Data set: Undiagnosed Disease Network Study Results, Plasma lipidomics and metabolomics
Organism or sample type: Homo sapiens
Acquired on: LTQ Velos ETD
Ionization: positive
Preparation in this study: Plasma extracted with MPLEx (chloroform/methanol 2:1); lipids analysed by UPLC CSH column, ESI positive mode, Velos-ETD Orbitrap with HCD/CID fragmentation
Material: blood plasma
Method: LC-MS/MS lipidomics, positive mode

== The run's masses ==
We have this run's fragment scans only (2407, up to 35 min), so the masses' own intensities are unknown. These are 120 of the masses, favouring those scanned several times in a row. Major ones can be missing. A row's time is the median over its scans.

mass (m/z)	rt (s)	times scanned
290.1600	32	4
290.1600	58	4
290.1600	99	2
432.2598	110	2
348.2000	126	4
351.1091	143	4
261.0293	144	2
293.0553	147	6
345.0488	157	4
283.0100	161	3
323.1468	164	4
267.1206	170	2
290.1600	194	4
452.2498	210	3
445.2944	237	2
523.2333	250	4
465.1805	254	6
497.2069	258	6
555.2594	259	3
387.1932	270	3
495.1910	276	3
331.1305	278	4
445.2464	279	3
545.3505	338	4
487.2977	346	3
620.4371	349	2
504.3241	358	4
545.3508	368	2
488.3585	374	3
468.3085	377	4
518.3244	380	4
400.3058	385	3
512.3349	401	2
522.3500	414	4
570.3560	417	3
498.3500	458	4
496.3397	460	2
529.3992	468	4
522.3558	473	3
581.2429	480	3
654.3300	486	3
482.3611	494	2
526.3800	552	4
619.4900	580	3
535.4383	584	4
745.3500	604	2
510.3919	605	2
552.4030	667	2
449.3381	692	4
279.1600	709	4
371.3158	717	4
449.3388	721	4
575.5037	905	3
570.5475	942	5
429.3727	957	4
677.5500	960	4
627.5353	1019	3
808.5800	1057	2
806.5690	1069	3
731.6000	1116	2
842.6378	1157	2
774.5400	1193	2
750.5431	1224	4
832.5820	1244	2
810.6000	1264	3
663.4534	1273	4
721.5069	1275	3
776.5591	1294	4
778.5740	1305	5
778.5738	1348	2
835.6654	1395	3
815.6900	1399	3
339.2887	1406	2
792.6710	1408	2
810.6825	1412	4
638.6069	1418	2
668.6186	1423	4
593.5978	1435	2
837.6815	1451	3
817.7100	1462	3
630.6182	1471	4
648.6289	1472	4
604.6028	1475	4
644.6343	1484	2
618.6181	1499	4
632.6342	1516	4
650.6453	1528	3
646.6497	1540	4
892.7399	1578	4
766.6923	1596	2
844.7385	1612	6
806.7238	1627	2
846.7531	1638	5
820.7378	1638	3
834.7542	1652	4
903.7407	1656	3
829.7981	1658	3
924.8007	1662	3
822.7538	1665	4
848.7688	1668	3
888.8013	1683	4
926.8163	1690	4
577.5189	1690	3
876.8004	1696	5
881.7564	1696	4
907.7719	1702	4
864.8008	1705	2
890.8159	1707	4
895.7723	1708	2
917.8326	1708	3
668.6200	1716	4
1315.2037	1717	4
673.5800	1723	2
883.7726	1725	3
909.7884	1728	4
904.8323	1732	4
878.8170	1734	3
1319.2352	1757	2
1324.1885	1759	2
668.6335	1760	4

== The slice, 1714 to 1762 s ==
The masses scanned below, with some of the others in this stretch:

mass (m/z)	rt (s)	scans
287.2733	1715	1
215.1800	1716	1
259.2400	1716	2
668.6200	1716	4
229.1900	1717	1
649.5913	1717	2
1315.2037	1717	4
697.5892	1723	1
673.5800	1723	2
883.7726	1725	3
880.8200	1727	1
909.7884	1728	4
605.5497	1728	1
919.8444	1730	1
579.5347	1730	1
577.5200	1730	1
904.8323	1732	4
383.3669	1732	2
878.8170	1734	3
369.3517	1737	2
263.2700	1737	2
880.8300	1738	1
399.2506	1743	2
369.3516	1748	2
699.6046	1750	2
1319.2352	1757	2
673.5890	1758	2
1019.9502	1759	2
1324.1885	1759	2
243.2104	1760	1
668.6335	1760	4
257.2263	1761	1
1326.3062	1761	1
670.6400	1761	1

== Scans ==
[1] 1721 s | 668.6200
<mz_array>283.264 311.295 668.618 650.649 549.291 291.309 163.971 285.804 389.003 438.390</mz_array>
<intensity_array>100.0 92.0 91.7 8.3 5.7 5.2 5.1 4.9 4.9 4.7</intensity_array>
Best ion formula, uncertain: C41H82NO5+. A better scan would help confirm this. Estimated probability 0.78.
Fragment ions: 668.618: precursor; 311.295: C20H39O2+; 283.264: C18H35O2+

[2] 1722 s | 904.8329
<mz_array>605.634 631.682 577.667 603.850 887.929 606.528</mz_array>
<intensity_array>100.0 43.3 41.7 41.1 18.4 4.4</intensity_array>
Best ion formula, uncertain: C57H110NO6+.

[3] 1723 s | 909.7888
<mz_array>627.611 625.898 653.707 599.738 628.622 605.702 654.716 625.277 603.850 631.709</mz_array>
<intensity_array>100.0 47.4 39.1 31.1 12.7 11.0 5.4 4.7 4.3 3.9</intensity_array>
Ion formula C57H106NaO6+; adduct and structure open. A better scan would help confirm this.

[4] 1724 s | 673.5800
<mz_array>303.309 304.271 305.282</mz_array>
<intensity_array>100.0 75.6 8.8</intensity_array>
Best ion formula, uncertain: C45H76NaO2+. The selected precursor is its M+2 isotope peak.

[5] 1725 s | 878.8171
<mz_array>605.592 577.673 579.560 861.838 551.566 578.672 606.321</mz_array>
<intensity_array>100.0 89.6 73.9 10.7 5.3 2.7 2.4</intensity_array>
Best ion formula, uncertain: C55H108NO6+.

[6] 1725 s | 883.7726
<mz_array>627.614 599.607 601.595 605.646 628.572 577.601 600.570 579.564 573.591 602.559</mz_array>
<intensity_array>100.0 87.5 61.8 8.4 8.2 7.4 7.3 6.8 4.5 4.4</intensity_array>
Ion formula C55H104NaO6+; adduct and structure open. A better scan would help confirm this.

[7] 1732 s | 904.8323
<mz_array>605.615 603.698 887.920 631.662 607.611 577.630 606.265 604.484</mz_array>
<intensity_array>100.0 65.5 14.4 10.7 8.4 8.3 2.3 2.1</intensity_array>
Best ion formula, uncertain: C57H110NO6+. A better scan would help confirm this.

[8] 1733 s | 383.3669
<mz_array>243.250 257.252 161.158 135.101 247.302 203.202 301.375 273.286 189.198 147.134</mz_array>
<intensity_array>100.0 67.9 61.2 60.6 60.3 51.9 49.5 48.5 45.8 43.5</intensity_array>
Ion formula C28H47+; adduct and structure open. A better scan would help confirm this. Much of the strong signal is not assigned to this ion.

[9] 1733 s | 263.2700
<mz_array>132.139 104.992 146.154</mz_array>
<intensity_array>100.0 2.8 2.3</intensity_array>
Best ion formula, uncertain: C14H35N2O2+. Estimated probability 0.74.
Fragment ions: 132.139: C7H18NO+

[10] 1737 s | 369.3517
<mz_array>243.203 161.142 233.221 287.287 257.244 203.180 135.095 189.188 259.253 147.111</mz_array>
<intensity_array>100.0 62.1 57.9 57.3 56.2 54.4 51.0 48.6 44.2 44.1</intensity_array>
Ion formula C27H45+; adduct and structure open. A better scan would help confirm this. Much of the strong signal is not assigned to this ion.

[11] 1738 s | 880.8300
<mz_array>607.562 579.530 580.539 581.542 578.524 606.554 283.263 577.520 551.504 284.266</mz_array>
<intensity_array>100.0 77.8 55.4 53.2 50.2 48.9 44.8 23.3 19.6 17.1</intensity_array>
Level 3: TG 52:0 | C55H106O6 | [M+NH4]+.
Fragment ions: 551.504: C35H67O4+; 283.263: C18H35O2+

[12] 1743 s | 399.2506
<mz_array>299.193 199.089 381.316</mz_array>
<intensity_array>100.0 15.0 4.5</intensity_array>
Best ion formula, uncertain: C18H40O7P+. A better scan would help confirm this. Much of the strong signal is not assigned to this ion.

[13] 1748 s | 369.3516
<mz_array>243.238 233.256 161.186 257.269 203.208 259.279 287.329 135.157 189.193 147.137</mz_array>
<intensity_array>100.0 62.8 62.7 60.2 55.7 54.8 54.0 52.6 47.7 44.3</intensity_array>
Ion formula C27H45+; adduct and structure open. A better scan would help confirm this. Much of the strong signal is not assigned to this ion.

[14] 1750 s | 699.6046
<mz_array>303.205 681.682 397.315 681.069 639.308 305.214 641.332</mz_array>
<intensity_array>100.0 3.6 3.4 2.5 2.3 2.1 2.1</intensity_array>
Ion formula C47H80NaO2+; adduct and structure open. A better scan would help confirm this.

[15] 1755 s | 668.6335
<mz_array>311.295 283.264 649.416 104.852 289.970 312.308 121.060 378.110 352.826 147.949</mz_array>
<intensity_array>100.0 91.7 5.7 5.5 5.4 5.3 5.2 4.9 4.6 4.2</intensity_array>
Best ion formula, uncertain: C45H82NO2+. Estimated probability 0.59.
Fragment ions: 311.295: C20H39O2+; 283.264: C18H35O2+
Ranked candidates for C45H78O2 [M+NH4]+: 0.28 CCCCCC=CCC=CCCCCCCCC(=O)OC1CCC2(C)C(CCC3C2CCC2(C)C(C(C)CCCC(C)C)CCC32)C1; 0.11 CCCCCCC=CCCCCCCCC(=O)OC1CCC2(C)C(=CCC3C2CCC2(C)C(C(C)CCC(CC)C(C)C)CCC32)C1; 0.06 CCCCCCCCCCCCCCCCC(=O)OC1CCC2(C)C(=CCC3C2CCC2(C)C(C(C)C=CC(C)C(C)C)CCC32)C1; 0.55 not listed

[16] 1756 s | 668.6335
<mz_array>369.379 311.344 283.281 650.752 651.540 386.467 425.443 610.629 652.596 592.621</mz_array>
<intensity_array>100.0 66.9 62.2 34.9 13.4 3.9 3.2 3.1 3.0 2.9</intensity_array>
Best ion formula, uncertain: C45H82NO2+. A better scan would help confirm this. Much of the strong signal is not assigned to this ion.

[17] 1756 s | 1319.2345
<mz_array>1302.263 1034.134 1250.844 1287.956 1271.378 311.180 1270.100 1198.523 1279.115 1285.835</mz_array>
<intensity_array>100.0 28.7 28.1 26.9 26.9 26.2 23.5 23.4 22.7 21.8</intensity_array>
Best ion formula, uncertain: C90H160NO4+. Another ion of the same compound would help confirm this. Much of the strong signal is not assigned to this ion.

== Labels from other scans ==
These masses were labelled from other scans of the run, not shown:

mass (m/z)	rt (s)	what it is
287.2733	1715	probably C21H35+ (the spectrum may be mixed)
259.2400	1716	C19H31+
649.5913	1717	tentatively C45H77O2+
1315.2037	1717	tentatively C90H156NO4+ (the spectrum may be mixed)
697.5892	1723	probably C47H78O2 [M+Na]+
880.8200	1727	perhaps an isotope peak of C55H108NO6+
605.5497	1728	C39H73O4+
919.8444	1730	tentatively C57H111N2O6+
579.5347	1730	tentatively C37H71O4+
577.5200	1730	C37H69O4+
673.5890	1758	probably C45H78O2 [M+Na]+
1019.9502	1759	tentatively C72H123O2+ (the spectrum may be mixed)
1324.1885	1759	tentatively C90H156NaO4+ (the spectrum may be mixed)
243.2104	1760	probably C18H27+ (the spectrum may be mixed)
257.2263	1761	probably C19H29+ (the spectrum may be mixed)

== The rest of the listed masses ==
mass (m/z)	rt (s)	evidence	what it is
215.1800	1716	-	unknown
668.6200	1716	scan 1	tentatively C41H82NO5+
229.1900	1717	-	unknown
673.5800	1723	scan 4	perhaps an isotope peak of C45H76NaO2+
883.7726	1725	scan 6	probably C55H104NaO6+
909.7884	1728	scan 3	probably C57H106NaO6+
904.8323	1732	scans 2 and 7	tentatively C57H110NO6+
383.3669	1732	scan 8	probably C28H47+ (the spectrum may be mixed)
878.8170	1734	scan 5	tentatively C55H108NO6+
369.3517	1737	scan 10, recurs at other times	probably C27H45+ (the spectrum may be mixed) (perhaps background, or a peak's tail)
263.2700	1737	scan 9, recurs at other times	tentatively C14H35N2O2+ (perhaps background, or a peak's tail)
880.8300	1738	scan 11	TG 52:0, C55H106O6 [M+NH4]+
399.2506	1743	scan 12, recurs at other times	tentatively C18H40O7P+ (the spectrum may be mixed) (perhaps background, or a peak's tail)
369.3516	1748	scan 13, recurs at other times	probably C27H45+ (the spectrum may be mixed) (perhaps background, or a peak's tail)
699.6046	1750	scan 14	probably C47H80NaO2+
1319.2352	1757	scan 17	tentatively C90H160NO4+ (the spectrum may be mixed)
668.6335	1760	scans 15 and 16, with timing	probably [M+NH4]+ of the molecule that gives 673.5890 (C45H78O2)
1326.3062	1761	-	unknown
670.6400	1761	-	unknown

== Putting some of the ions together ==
- At 1758 s, 2 masses probably come from one molecule, C45H78O2: 673.5890 [M+Na]+ and 668.6335 [M+NH4]+.